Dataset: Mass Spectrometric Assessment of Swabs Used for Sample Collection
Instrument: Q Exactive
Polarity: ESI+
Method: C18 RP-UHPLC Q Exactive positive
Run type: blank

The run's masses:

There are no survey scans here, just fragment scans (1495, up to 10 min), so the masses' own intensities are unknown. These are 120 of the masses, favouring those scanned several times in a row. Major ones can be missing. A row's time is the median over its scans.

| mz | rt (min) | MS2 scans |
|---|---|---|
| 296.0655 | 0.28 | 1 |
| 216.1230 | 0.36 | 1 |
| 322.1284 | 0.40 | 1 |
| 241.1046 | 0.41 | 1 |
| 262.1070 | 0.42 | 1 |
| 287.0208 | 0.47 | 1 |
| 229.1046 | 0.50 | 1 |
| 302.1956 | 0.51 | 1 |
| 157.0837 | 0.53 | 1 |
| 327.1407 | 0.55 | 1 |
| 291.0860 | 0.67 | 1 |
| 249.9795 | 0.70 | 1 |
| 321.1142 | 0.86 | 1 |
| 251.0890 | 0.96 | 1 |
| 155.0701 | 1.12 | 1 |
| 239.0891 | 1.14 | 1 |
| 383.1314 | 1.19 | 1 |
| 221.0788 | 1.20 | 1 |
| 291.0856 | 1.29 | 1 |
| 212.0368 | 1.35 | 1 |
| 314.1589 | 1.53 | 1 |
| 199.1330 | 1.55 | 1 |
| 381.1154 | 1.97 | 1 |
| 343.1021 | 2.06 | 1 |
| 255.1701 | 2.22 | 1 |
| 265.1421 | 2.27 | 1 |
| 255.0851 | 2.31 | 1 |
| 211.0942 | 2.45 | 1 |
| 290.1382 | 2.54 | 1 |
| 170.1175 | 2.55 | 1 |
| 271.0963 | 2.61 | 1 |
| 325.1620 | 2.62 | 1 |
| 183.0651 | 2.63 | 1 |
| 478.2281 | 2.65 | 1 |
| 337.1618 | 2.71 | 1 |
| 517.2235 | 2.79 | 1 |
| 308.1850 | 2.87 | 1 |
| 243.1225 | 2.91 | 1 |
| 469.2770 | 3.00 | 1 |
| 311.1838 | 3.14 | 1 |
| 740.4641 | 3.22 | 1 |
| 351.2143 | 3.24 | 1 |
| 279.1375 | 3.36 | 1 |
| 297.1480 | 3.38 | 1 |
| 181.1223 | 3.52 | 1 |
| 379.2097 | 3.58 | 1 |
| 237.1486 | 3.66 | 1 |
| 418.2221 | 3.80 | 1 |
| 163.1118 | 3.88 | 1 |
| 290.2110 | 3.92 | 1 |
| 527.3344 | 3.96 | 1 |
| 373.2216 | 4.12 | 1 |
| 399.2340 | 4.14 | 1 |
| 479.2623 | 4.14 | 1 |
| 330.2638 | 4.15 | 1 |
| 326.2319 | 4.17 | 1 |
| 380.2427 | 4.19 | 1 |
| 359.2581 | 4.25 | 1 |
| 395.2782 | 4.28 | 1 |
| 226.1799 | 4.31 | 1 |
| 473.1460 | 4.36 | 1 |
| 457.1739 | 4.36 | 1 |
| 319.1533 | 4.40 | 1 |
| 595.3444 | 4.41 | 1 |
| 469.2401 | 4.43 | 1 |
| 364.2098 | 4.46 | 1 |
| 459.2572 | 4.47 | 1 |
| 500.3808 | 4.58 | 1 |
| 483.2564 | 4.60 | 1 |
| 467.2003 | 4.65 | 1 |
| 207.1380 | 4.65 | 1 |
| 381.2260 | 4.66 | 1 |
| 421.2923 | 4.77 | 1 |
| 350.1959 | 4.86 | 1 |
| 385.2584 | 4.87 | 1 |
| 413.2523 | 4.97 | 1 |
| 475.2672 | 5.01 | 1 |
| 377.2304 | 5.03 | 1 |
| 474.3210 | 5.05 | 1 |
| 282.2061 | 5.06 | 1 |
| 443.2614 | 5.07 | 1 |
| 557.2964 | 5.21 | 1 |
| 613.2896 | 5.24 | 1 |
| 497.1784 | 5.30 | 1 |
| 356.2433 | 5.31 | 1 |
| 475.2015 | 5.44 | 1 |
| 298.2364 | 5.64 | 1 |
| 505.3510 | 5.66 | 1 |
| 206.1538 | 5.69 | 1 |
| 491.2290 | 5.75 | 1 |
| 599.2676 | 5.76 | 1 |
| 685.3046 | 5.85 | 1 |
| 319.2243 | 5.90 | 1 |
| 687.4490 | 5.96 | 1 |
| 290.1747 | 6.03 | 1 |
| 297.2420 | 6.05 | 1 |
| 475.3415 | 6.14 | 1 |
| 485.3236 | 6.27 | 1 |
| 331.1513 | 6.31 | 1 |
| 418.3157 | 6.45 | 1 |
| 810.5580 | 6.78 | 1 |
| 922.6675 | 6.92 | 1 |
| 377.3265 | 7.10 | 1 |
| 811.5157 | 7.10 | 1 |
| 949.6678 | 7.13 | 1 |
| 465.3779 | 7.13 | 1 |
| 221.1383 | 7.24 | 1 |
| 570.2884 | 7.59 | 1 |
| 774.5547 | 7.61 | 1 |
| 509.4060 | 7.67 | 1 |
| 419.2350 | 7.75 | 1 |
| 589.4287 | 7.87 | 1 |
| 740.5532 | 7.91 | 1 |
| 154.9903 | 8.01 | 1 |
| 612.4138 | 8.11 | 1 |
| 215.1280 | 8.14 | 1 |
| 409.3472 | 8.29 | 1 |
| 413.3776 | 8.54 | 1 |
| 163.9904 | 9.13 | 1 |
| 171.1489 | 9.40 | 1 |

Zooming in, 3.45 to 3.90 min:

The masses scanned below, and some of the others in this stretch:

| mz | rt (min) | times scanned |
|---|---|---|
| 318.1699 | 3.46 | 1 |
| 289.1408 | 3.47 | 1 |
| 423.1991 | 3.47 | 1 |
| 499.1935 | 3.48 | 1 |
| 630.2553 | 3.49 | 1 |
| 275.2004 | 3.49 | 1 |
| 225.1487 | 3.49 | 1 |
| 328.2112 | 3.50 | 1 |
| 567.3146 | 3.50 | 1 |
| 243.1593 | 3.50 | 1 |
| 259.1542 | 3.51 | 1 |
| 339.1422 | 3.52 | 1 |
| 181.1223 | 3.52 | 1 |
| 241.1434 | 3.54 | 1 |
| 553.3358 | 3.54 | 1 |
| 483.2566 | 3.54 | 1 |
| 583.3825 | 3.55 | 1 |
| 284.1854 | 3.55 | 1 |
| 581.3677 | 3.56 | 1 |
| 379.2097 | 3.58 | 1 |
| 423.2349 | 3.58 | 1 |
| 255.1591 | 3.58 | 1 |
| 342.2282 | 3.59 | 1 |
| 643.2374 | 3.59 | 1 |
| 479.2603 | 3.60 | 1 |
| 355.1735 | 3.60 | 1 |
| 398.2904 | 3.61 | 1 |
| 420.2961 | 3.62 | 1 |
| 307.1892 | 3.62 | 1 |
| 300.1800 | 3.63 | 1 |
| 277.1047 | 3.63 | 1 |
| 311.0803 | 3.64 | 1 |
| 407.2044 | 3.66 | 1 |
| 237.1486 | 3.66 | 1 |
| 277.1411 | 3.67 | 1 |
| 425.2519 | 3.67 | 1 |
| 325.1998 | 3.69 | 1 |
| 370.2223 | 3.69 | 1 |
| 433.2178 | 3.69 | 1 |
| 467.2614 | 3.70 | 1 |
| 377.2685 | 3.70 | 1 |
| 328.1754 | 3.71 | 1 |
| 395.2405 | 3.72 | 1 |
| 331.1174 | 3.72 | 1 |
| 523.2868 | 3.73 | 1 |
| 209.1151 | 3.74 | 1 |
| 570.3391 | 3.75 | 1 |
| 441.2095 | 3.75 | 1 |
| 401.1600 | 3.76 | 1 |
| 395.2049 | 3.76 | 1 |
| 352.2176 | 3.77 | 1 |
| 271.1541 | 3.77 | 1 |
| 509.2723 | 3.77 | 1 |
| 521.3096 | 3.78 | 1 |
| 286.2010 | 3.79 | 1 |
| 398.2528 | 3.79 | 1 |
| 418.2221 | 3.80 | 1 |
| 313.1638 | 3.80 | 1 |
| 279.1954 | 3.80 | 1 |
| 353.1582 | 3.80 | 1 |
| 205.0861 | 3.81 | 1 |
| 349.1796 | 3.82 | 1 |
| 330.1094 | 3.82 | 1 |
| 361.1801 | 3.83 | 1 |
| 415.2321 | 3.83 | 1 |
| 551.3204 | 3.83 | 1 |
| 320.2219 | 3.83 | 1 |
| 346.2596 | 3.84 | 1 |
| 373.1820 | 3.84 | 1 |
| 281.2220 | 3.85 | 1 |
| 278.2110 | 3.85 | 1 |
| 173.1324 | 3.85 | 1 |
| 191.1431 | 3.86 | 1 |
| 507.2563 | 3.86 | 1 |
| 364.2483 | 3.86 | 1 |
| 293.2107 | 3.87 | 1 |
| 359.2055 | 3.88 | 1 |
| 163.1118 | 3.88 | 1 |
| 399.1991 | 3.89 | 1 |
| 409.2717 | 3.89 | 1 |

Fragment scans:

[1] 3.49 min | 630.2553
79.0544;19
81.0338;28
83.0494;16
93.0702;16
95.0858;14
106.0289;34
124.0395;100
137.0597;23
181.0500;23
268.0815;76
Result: Likely formula C32H39NO12 ([M+H]+, ion C32H40NO12+). Confidence 0.93.
Assigned peaks: 268.0815: C12H14NO6+; 181.0500: C9H9O4+; 137.0597: C8H9O2+; 124.0395: C6H6NO2+; 106.0289: C6H4NO+; 95.0858: C7H11+; 93.0702: C7H9+; 83.0494: C5H7O+; 81.0338: C5H5O+; 79.0544: C6H7+
Chance of each structure for C32H39NO12 [M+H]+: COc1cc(CC(CO)C(COC2OC(COC(=O)c3cccnc3)C(O)C(O)C2O)Cc2ccc(O)c(OC)c2)ccc1O (in silico) 0.13; COc1cc(CC(CO)C(CO)Cc2ccc(OC3OC(COC(=O)c4cccnc4)C(O)C(O)C3O)c(OC)c2)ccc1O (in silico) 0.03; not listed 0.84

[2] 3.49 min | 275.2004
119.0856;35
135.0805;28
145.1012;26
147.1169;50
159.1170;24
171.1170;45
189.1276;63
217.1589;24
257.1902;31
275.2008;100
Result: The ion is C18H27O2+. Confidence 1.00.
Assigned peaks: 275.2008: C18H27O2+ (precursor); 257.1902: C18H25O+ (H2O lost); 217.1589: C15H21O+ (C3H6O lost); 189.1276: C13H17O+ (C5H10O lost); 171.1170: C13H15+ (C5H12O2 lost); 159.1170: C12H15+ (C6H12O2 lost); 147.1169: C11H15+ (C7H12O2 lost); 145.1012: C11H13+ (C7H14O2 lost); 135.0805: C9H11O+ (C9H16O lost); 119.0856: C9H11+ (C9H16O2 lost)

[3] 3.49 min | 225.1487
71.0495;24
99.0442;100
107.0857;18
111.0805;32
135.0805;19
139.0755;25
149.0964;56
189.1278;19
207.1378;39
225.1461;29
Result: Likely formula C13H20O3 ([M+H]+, ion C13H21O3+). Confidence 0.89.
Assigned peaks: 225.1461: C13H21O3+ (precursor); 207.1378: C13H19O2+ (H2O lost); 189.1278: C13H17O+ (2 H2O lost); 149.0964: C10H13O+ (C3H8O2 lost); 139.0755: C8H11O2+ (C5H10O lost); 135.0805: C9H11O+ (C4H10O2 lost); 111.0805: C7H11O+ (C6H10O2 lost); 107.0857: C8H11+ (C5H10O3 lost); 99.0442: C5H7O2+ (C8H14O lost); 71.0495: C4H7O+ (C9H14O2 lost)

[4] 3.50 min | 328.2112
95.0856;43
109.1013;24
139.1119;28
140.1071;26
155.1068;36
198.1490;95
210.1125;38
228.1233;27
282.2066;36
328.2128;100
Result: The ion is C17H30NO5+. Confidence 0.92.
Assigned peaks: 328.2128: C17H30NO5+ (precursor); 282.2066: C16H28NO3+ (CH2O2 lost); 228.1233: C11H18NO4+ (C6H12O lost); 210.1125: C11H16NO3+ (C6H14O2 lost); 198.1490: C11H20NO2+ (C6H10O3 lost); 155.1068: C9H15O2+ (C8H15NO3 lost); 140.1071: C8H14NO+ (C9H16O4 lost); 139.1119: C9H15O+ (C8H15NO4 lost); 109.1013: C8H13+; 95.0856: C7H11+

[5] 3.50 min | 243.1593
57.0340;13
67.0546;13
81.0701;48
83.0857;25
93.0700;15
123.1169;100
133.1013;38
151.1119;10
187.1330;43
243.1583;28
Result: Likely formula C13H22O4 ([M+H]+, ion C13H23O4+). Confidence 0.96.
Assigned peaks: 243.1583: C13H23O4+ (precursor); 187.1330: C10H19O3+ (C3H4O lost); 151.1119: C10H15O+ (C3H8O3 lost); 133.1013: C10H13+; 123.1169: C9H15+ (C4H8O4 lost); 93.0700: C7H9+ (C6H14O4 lost); 83.0857: C6H11+ (C7H12O4 lost); 81.0701: C6H9+ (C7H14O4 lost); 67.0546: C5H7+ (C8H16O4 lost); 57.0340: C3H5O+ (C10H18O3 lost)

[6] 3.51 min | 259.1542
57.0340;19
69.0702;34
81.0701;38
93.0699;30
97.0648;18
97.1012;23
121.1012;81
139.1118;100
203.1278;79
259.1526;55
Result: Best ion formula, uncertain: C13H23O5+. Confidence 0.88.
Assigned peaks: 259.1526: C13H23O5+ (precursor); 203.1278: C10H19O4+ (C3H4O lost); 139.1118: C9H15O+ (C4H8O4 lost); 121.1012: C9H13+ (C4H10O5 lost); 97.1012: C7H13+ (C6H10O5 lost); 97.0648: C6H9O+ (C7H14O4 lost); 93.0699: C7H9+ (C6H14O5 lost); 81.0701: C6H9+ (C7H14O5 lost); 69.0702: C5H9+ (C8H14O5 lost); 57.0340: C3H5O+
Chance of each structure for C13H22O5 [M+H]+: 10-(oxiran-2-ylmethoxy)-10-oxodecanoic acid, O=C(O)CCCCCCCCC(=O)OCC1CO1 0.25; not listed 0.75

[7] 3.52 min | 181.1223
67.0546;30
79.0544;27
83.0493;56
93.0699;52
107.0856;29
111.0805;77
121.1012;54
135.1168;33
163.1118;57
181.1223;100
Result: The ion is C11H17O2+. Confidence 1.00.
Assigned peaks: 181.1223: C11H17O2+ (precursor); 163.1118: C11H15O+ (H2O lost); 135.1168: C10H15+ (CH2O2 lost); 121.1012: C9H13+ (C2H4O2 lost); 111.0805: C7H11O+ (C4H6O lost); 107.0856: C8H11+ (C3H6O2 lost); 93.0699: C7H9+ (C4H8O2 lost); 83.0493: C5H7O+ (C6H10O lost); 79.0544: C6H7+ (C5H10O2 lost); 67.0546: C5H7+ (C6H10O2 lost)

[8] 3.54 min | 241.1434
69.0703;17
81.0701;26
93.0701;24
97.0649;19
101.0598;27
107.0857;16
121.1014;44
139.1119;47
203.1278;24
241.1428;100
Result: The ion is C13H21O4+. Confidence 0.98.
Assigned peaks: 241.1428: C13H21O4+ (precursor); 203.1278: C10H19O4+ (C3H2 lost); 139.1119: C9H15O+ (C4H6O3 lost); 121.1014: C9H13+ (C4H8O4 lost); 107.0857: C8H11+ (C5H10O4 lost); 101.0598: C5H9O2+ (C8H12O2 lost); 97.0649: C6H9O+ (C7H12O3 lost); 93.0701: C7H9+ (C6H12O4 lost); 81.0701: C6H9+ (C7H12O4 lost); 69.0703: C5H9+ (C8H12O4 lost)
Chance of each structure for C13H20O4 [M+H]+: C#CCOC(=O)CCCCCCCCC(=O)O (in silico) 0.12; not listed 0.88

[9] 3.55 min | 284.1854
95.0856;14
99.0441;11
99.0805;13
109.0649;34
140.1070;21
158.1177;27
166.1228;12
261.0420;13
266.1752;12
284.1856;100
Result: The ion is C15H26NO4+. Confidence 1.00.
Assigned peaks: 284.1856: C15H26NO4+ (precursor); 266.1752: C15H24NO3+ (H2O lost); 166.1228: C10H16NO+ (C5H10O3 lost); 158.1177: C8H16NO2+ (C7H10O2 lost); 140.1070: C8H14NO+ (C7H12O3 lost); 109.0649: C7H9O+ (C8H17NO3 lost); 99.0805: C6H11O+ (C9H15NO3 lost); 99.0441: C5H7O2+ (C10H19NO2 lost); 95.0856: C7H11+ (C8H15NO4 lost)

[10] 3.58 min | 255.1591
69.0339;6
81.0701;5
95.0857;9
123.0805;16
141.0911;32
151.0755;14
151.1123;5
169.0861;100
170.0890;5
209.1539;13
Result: The ion is C14H23O4+. Confidence 1.00.
Assigned peaks: 209.1539: C13H21O2+ (CH2O2 lost); 169.0861: C9H13O3+ (C5H10O lost); 151.1123: C10H15O+ (C4H8O3 lost); 151.0755: C9H11O2+ (C5H12O2 lost); 141.0911: C8H13O2+ (C6H10O2 lost); 95.0857: C7H11+ (C7H12O4 lost); 81.0701: C6H9+ (C8H14O4 lost); 69.0339: C4H5O+ (C10H18O3 lost)

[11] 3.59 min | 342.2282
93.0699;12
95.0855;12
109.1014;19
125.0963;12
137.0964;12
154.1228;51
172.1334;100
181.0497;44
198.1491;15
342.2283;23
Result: Best ion formula, uncertain: C18H32NO5+. Confidence 0.63.
Assigned peaks: 342.2283: C18H32NO5+ (precursor); 198.1491: C11H20NO2+ (C7H12O3 lost); 181.0497: C9H9O4+; 172.1334: C9H18NO2+ (C9H14O3 lost); 154.1228: C9H16NO+ (C9H16O4 lost); 137.0964: C9H13O+; 109.1014: C8H13+; 95.0855: C7H11+; 93.0699: C7H9+

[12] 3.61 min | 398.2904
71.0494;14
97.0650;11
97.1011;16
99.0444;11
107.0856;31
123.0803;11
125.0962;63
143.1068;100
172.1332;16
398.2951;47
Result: Likely formula C22H36O5 ([M+NH4]+, ion C22H40NO5+). Confidence 0.92.
Assigned peaks: 398.2951: C22H40NO5+ (precursor); 172.1332: C9H18NO2+; 143.1068: C8H15O2+; 107.0856: C8H11+; 99.0444: C5H7O2+; 97.1011: C7H13+; 97.0650: C6H9O+; 71.0494: C4H7O+

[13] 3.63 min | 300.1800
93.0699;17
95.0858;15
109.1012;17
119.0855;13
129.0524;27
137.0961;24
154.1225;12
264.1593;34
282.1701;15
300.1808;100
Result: The ion is C15H26NO5+. Confidence 0.99.
Assigned peaks: 300.1808: C15H26NO5+ (precursor); 282.1701: C15H24NO4+ (H2O lost); 264.1593: C15H22NO3+ (2 H2O lost); 154.1225: C9H16NO+ (C6H10O4 lost); 137.0961: C9H13O+ (C6H13NO4 lost); 119.0855: C9H11+ (C6H15NO5 lost); 109.1012: C8H13+ (C7H13NO5 lost); 95.0858: C7H11+; 93.0699: C7H9+

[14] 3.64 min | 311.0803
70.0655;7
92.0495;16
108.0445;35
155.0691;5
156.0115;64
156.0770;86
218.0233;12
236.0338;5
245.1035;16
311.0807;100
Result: Neutral formula C12H14N4O4S ([M+H]+); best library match Sulfadimethoxine, SMILES COc1cc(NS(=O)(=O)c2ccc(N)cc2)nc(OC)n1. Could also be Sulfadoxine (COc1ncnc(NS(=O)(=O)c2ccc(N)cc2)c1OC).
Assigned peaks: 311.0807: C12H15N4O4S+ (precursor); 245.1035: C12H13N4O2+ (H2O2S lost); 218.0233: C6H8N3O4S+ (C6H7N lost); 156.0770: C6H10N3O2+ (C6H5NO2S lost); 156.0115: C6H6NO2S+ (C6H9N3O2 lost); 108.0445: C6H6NO+; 92.0495: C6H6N+

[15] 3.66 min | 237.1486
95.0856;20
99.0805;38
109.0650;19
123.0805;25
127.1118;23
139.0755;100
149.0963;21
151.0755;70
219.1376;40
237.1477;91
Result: The ion is C14H21O3+. Confidence 1.00.
Assigned peaks: 237.1477: C14H21O3+ (precursor); 219.1376: C14H19O2+ (H2O lost); 151.0755: C9H11O2+ (C5H10O lost); 149.0963: C10H13O+ (C4H8O2 lost); 139.0755: C8H11O2+ (C6H10O lost); 127.1118: C8H15O+ (C6H6O2 lost); 109.0650: C7H9O+ (C7H12O2 lost); 99.0805: C6H11O+ (C8H10O2 lost); 95.0856: C7H11+ (C7H10O3 lost)

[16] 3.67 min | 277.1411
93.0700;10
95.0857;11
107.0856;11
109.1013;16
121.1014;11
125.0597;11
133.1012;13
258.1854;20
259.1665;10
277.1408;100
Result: The ion is C14H22NaO4+. This ion alone may not settle the call. Confidence 0.98.
Assigned peaks: 277.1408: C14H22NaO4+ (precursor); 133.1012: C10H13+ (C4H9NaO4 lost); 125.0597: C7H9O2+ (C7H13NaO2 lost); 121.1014: C9H13+ (C5H9NaO4 lost); 109.1013: C8H13+ (C6H9NaO4 lost); 107.0856: C8H11+ (C6H11NaO4 lost); 95.0857: C7H11+ (C7H11NaO4 lost); 93.0700: C7H9+ (C7H13NaO4 lost)

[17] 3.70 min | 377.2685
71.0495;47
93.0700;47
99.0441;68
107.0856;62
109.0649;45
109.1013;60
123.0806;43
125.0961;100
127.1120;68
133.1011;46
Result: Level 4: C23H37O4+.
Assigned peaks: 133.1011: C10H13+; 127.1120: C8H15O+; 109.1013: C8H13+; 109.0649: C7H9O+; 107.0856: C8H11+; 99.0441: C5H7O2+; 93.0700: C7H9+; 71.0495: C4H7O+

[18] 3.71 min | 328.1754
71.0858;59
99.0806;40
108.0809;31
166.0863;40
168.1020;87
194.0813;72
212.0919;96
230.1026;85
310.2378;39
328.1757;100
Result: Best ion formula, uncertain: C16H26NO6+. Confidence 0.79.
Assigned peaks: 328.1757: C16H26NO6+ (precursor); 230.1026: C10H16NO5+ (C6H10O lost); 212.0919: C10H14NO4+ (C6H12O2 lost); 194.0813: C10H12NO3+ (C6H14O3 lost); 168.1020: C9H14NO2+ (C7H12O4 lost); 166.0863: C9H12NO2+ (C7H14O4 lost); 108.0809: C7H10N+; 99.0806: C6H11O+; 71.0858: C5H11+

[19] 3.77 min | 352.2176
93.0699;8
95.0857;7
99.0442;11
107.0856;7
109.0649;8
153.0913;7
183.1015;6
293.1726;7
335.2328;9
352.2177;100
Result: By mass alone: 109.0649 C7H9O+, 107.0856 C8H11+, 99.0442 C5H7O2+, 95.0857 C7H11+, 93.0699 C7H9+.

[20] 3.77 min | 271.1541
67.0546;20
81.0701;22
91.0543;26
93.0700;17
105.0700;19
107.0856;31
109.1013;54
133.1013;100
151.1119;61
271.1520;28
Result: The ion is C14H23O5+. Confidence 0.99.
Assigned peaks: 271.1520: C14H23O5+ (precursor); 151.1119: C10H15O+ (C4H8O4 lost); 133.1013: C10H13+ (C4H10O5 lost); 109.1013: C8H13+ (C6H10O5 lost); 107.0856: C8H11+ (C6H12O5 lost); 105.0700: C8H9+ (C6H14O5 lost); 93.0700: C7H9+ (C7H14O5 lost); 91.0543: C7H7+ (C7H16O5 lost); 81.0701: C6H9+ (C8H14O5 lost); 67.0546: C5H7+

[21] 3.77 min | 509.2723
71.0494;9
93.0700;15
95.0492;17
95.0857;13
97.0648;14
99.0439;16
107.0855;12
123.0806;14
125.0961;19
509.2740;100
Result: By mass alone: 107.0855 C8H11+, 99.0439 C5H7O2+, 97.0648 C6H9O+, 95.0857 C7H11+, 95.0492 C6H7O+, 93.0700 C7H9+, 71.0494 C4H7O+.

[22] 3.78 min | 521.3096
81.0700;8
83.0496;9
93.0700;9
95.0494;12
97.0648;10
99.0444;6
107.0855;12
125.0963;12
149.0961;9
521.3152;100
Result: Ranked ion formulas (unconfirmed): C29H45O8+, score 0.73. If C29H45O8+: assigned product ions: 149.0961 C10H13O+, 107.0855 C8H11+, 99.0444 C5H7O2+, 97.0648 C6H9O+, 95.0494 C6H7O+, 93.0700 C7H9+, 83.0496 C5H7O+, 81.0700 C6H9+.

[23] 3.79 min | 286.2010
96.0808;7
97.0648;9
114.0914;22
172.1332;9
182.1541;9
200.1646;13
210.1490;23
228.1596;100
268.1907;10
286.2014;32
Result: The ion is C15H28NO4+. Confidence 0.99.
Assigned peaks: 286.2014: C15H28NO4+ (precursor); 268.1907: C15H26NO3+ (H2O lost); 228.1596: C12H22NO3+ (C3H6O lost); 210.1490: C12H20NO2+ (C3H8O2 lost); 200.1646: C11H22NO2+ (C4H6O2 lost); 182.1541: C11H20NO+ (C4H8O3 lost); 172.1332: C9H18NO2+ (C6H10O2 lost); 114.0914: C6H12NO+ (C9H16O3 lost); 97.0648: C6H9O+ (C9H19NO3 lost); 96.0808: C6H10N+ (C9H18O4 lost)

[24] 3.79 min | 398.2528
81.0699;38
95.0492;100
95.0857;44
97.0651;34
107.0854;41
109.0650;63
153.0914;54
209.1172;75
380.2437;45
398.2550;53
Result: Formula C21H35NO6 ([M+H]+), rings plus double bonds: 5. No structure assigned.
Assigned peaks: 398.2550: C21H36NO6+ (precursor); 380.2437: C21H34NO5+ (H2O lost); 209.1172: C12H17O3+ (C9H19NO3 lost); 153.0914: C9H13O2+; 109.0650: C7H9O+; 107.0854: C8H11+; 97.0651: C6H9O+; 95.0857: C7H11+; 95.0492: C6H7O+; 81.0699: C6H9+

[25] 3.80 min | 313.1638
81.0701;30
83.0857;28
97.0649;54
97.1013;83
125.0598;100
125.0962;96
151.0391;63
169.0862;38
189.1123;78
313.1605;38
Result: The ion is C16H25O6+. Confidence 0.98.
Assigned peaks: 189.1123: C9H17O4+ (C7H8O2 lost); 169.0862: C9H13O3+ (C7H12O3 lost); 151.0391: C8H7O3+ (C8H18O3 lost); 125.0598: C7H9O2+ (C9H16O4 lost); 97.1013: C7H13+; 97.0649: C6H9O+; 83.0857: C6H11+; 81.0701: C6H9+

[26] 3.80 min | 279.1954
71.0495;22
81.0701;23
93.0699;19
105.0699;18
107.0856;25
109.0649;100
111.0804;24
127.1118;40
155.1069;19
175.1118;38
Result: The ion is C17H27O3+. Confidence 0.99.
Assigned peaks: 175.1118: C12H15O+ (C5H12O2 lost); 155.1069: C9H15O2+ (C8H12O lost); 127.1118: C8H15O+ (C9H12O2 lost); 111.0804: C7H11O+ (C10H16O2 lost); 109.0649: C7H9O+ (C10H18O2 lost); 107.0856: C8H11+ (C9H16O3 lost); 105.0699: C8H9+ (C9H18O3 lost); 93.0699: C7H9+ (C10H18O3 lost); 81.0701: C6H9+ (C11H18O3 lost); 71.0495: C4H7O+

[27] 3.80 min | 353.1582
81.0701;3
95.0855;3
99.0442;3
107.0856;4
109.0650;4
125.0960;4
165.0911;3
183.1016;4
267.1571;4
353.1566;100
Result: Neutral losses: C3H2O3 to 267.1571. By mass alone: 109.0650 C7H9O+, 107.0856 C8H11+, 99.0442 C5H7O2+, 95.0855 C7H11+, 81.0701 C6H9+.

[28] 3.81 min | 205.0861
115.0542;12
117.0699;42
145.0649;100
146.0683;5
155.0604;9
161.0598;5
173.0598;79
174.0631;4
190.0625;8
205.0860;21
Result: The ion is C12H13O3+. Confidence 1.00.
Assigned peaks: 205.0860: C12H13O3+ (precursor); 173.0598: C11H9O2+ (CH4O lost); 161.0598: C10H9O2+ (C2H4O lost); 145.0649: C10H9O+ (C2H4O2 lost); 117.0699: C9H9+ (C3H4O3 lost); 115.0542: C9H7+ (C3H6O3 lost)

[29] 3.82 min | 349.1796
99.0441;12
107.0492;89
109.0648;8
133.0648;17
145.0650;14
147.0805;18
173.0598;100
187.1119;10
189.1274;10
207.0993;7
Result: Best ion formula, uncertain: C23H25O3+. Confidence 0.58.
Assigned peaks: 189.1274: C13H17O+ (C10H8O2 lost); 187.1119: C13H15O+ (C10H10O2 lost); 173.0598: C11H9O2+ (C12H16O lost); 147.0805: C10H11O+; 145.0650: C10H9O+; 133.0648: C9H9O+; 109.0648: C7H9O+; 107.0492: C7H7O+; 99.0441: C5H7O2+

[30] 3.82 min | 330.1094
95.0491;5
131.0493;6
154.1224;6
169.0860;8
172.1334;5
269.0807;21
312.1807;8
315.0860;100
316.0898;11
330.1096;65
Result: Ranked ion formulas (unconfirmed): C14H21NO6P+, score 0.45. By mass alone: 172.1334 C9H18NO2+.

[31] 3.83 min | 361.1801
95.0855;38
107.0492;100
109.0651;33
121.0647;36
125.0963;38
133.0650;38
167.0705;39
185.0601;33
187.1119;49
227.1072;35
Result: By mass alone: 121.0647 C8H9O+, 109.0651 C7H9O+, 107.0492 C7H7O+, 95.0855 C7H11+.

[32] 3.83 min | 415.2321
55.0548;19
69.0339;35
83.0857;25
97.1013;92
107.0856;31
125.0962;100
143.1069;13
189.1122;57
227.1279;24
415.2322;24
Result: The ion is C21H35O8+. Confidence 0.94.
Assigned peaks: 415.2322: C21H35O8+ (precursor); 227.1279: C12H19O4+ (C9H16O4 lost); 189.1122: C9H17O4+; 143.1069: C8H15O2+; 107.0856: C8H11+; 97.1013: C7H13+; 83.0857: C6H11+; 69.0339: C4H5O+; 55.0548: C4H7+

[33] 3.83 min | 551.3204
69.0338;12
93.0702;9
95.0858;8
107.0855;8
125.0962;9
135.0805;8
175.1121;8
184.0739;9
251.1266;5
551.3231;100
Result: By mass alone: 135.0805 C9H11O+, 107.0855 C8H11+, 95.0858 C7H11+, 93.0702 C7H9+, 69.0338 C4H5O+.

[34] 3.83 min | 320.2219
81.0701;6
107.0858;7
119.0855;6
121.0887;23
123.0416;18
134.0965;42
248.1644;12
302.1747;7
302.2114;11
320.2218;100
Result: The ion is C19H30NO3+. Confidence 1.00.
Assigned peaks: 320.2218: C19H30NO3+ (precursor); 302.2114: C19H28NO2+ (H2O lost); 248.1644: C15H22NO2+ (C4H8O lost); 119.0855: C9H11+; 107.0858: C8H11+; 81.0701: C6H9+

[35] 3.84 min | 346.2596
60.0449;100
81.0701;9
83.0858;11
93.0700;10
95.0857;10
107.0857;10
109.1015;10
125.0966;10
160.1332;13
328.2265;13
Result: Ranked ion formulas (unconfirmed): C18H36NO5+, score 0.49. By mass alone: 160.1332 C8H18NO2+, 109.1015 C8H13+, 107.0857 C8H11+, 95.0857 C7H11+, 93.0700 C7H9+, 83.0858 C6H11+, 81.0701 C6H9+, 60.0449 C2H6NO+.

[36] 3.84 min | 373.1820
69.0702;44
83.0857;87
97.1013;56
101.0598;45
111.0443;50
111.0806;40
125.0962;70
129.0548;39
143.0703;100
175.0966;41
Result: By mass alone: 143.0703 C7H11O3+, 129.0548 C6H9O3+, 111.0806 C7H11O+, 111.0443 C6H7O2+, 101.0598 C5H9O2+, 97.1013 C7H13+, 83.0857 C6H11+, 69.0702 C5H9+.

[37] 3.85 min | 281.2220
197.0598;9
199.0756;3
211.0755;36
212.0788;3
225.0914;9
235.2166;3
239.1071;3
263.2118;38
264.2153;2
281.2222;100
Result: The ion is C16H29N2O2+. This scan alone may not settle the call.

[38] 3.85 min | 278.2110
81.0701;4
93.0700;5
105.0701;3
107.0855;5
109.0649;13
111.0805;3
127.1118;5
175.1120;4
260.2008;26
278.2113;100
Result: The ion is C17H28NO2+. Confidence 0.99.
Assigned peaks: 278.2113: C17H28NO2+ (precursor); 260.2008: C17H26NO+ (H2O lost); 175.1120: C12H15O+ (C5H13NO lost); 127.1118: C8H15O+ (C9H13NO lost); 111.0805: C7H11O+ (C10H17NO lost); 109.0649: C7H9O+ (C10H19NO lost); 107.0855: C8H11+ (C9H17NO2 lost); 105.0701: C8H9+ (C9H19NO2 lost); 93.0700: C7H9+ (C10H19NO2 lost); 81.0701: C6H9+ (C11H19NO2 lost)

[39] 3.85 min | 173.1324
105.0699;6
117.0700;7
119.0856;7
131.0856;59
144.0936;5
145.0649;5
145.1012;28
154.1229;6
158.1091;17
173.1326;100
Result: The ion is C13H17+. Confidence 1.00.
Assigned peaks: 173.1326: C13H17+ (precursor); 158.1091: C12H14+•; 145.1012: C11H13+ (C2H4 lost); 131.0856: C10H11+ (C3H6 lost); 119.0856: C9H11+ (C4H6 lost); 117.0700: C9H9+ (C4H8 lost); 105.0699: C8H9+ (C5H8 lost)

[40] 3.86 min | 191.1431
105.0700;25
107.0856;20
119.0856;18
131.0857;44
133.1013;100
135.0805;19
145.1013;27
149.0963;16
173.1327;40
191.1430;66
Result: The ion is C13H19O+. Confidence 1.00.
Assigned peaks: 191.1430: C13H19O+ (precursor); 173.1327: C13H17+ (H2O lost); 149.0963: C10H13O+ (C3H6 lost); 145.1013: C11H13+ (C2H6O lost); 135.0805: C9H11O+ (C4H8 lost); 133.1013: C10H13+ (C3H6O lost); 131.0857: C10H11+ (C3H8O lost); 119.0856: C9H11+ (C4H8O lost); 107.0856: C8H11+ (C5H8O lost); 105.0700: C8H9+ (C5H10O lost)

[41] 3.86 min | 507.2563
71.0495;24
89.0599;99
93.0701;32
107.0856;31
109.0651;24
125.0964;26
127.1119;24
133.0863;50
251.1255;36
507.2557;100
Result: Likely formula C25H40O9 ([M+Na]+, ion C25H40NaO9+). Confidence 0.78.
Assigned peaks: 507.2557: C25H40NaO9+ (precursor); 251.1255: C12H20NaO4+; 133.0863: C6H13O3+; 127.1119: C8H15O+; 109.0651: C7H9O+; 107.0856: C8H11+; 93.0701: C7H9+; 89.0599: C4H9O2+; 71.0495: C4H7O+

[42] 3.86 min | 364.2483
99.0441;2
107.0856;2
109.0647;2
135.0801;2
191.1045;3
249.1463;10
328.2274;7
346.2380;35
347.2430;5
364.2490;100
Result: The ion is C21H34NO4+. Confidence 1.00.
Assigned peaks: 364.2490: C21H34NO4+ (precursor); 346.2380: C21H32NO3+ (H2O lost); 328.2274: C21H30NO2+ (2 H2O lost); 135.0801: C9H11O+; 109.0647: C7H9O+; 107.0856: C8H11+; 99.0441: C5H7O2+

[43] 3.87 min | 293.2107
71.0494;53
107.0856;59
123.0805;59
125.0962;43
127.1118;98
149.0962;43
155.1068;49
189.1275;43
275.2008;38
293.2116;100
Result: The ion is C18H29O3+. May be an in-source fragment. Confidence 1.00.
Assigned peaks: 293.2116: C18H29O3+ (precursor); 275.2008: C18H27O2+ (H2O lost); 189.1275: C13H17O+ (C5H12O2 lost); 155.1068: C9H15O2+ (C9H14O lost); 149.0962: C10H13O+ (C8H16O2 lost); 127.1118: C8H15O+ (C10H14O2 lost); 107.0856: C8H11+ (C10H18O3 lost); 71.0494: C4H7O+

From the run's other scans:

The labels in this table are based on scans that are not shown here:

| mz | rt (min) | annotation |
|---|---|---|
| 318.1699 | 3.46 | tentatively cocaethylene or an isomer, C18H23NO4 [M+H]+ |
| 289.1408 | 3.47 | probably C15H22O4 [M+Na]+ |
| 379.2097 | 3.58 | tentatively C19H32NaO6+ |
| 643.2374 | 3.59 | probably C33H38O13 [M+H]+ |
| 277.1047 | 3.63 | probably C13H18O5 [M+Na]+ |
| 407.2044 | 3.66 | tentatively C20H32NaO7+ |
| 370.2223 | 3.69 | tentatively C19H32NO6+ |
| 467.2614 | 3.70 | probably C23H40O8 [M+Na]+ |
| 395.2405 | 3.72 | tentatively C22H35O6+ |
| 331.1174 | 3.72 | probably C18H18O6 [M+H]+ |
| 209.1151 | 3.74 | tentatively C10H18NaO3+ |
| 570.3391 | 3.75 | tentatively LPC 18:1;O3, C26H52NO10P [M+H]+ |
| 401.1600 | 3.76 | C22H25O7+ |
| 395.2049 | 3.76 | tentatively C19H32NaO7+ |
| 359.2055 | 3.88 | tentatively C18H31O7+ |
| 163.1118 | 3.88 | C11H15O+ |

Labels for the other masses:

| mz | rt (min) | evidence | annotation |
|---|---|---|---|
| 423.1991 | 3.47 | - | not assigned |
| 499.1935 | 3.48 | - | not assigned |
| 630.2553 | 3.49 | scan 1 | probably C32H39NO12 [M+H]+ |
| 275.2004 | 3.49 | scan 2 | C18H27O2+ |
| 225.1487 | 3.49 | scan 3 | probably C13H20O3 [M+H]+ |
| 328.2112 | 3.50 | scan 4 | C17H30NO5+ |
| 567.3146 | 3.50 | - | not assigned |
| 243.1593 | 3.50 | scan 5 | probably C13H22O4 [M+H]+ |
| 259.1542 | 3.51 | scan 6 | tentatively C13H23O5+ |
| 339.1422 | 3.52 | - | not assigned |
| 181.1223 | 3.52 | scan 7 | C11H17O2+ |
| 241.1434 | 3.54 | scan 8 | C13H21O4+ |
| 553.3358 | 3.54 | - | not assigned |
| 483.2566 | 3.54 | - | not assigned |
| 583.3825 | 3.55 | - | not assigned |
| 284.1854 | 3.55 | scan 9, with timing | probably [M+NH4]+ of the molecule that gives 289.1408 (C15H22O4) |
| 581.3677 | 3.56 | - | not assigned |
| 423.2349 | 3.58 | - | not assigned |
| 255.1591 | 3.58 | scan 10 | C14H23O4+ |
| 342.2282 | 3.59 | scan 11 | tentatively C18H32NO5+ |
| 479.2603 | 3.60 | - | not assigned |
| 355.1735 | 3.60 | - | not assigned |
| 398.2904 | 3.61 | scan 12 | probably C22H36O5 [M+NH4]+ |
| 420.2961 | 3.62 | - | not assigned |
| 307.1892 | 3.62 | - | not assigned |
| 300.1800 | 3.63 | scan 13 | C15H26NO5+ |
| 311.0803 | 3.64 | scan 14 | putatively Sulfadimethoxine or an isomer, C12H14N4O4S [M+H]+, often an added standard |
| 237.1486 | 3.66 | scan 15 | C14H21O3+ |
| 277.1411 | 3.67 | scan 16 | probably C14H22NaO4+ |
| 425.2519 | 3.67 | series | likely an ethoxylated polymer, in a series with steps of C2H4O |
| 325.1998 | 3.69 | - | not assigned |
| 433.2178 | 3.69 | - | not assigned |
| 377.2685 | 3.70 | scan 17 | C23H37O4+ |
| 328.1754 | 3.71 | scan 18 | tentatively C16H26NO6+ |
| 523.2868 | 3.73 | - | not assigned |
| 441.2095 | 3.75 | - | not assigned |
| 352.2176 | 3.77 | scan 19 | not assigned |
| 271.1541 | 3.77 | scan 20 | C14H23O5+ |
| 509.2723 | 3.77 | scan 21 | not assigned |
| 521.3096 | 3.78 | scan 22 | not assigned |
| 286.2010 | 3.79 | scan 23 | C15H28NO4+ |
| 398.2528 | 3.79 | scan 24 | probably C21H35NO6 [M+H]+ |
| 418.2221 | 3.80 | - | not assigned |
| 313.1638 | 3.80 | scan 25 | C16H25O6+ |
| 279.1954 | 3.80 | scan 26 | C17H27O3+ |
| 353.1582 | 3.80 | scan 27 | not assigned |
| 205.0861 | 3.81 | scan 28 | C12H13O3+ |
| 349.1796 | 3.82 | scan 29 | tentatively C23H25O3+ |
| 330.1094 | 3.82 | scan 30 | not assigned |
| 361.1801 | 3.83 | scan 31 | not assigned |
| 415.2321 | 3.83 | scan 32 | C21H35O8+ |
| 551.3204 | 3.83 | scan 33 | not assigned |
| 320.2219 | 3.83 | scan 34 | C19H30NO3+ |
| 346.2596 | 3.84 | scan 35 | not assigned |
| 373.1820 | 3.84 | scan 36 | not assigned |
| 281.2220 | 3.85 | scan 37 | probably C16H29N2O2+ |
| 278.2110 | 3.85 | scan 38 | C17H28NO2+ |
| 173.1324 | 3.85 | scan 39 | C13H17+ |
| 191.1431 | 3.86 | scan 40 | C13H19O+ |
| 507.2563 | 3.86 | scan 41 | probably C25H40O9 [M+Na]+ |
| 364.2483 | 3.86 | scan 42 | C21H34NO4+ |
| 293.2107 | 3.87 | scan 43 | C18H29O3+ |
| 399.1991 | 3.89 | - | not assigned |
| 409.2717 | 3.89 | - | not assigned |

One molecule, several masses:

- At 3.47 min, 2 masses probably come from one molecule, C15H22O4: 289.1408 [M+Na]+ and 284.1854 [M+NH4]+.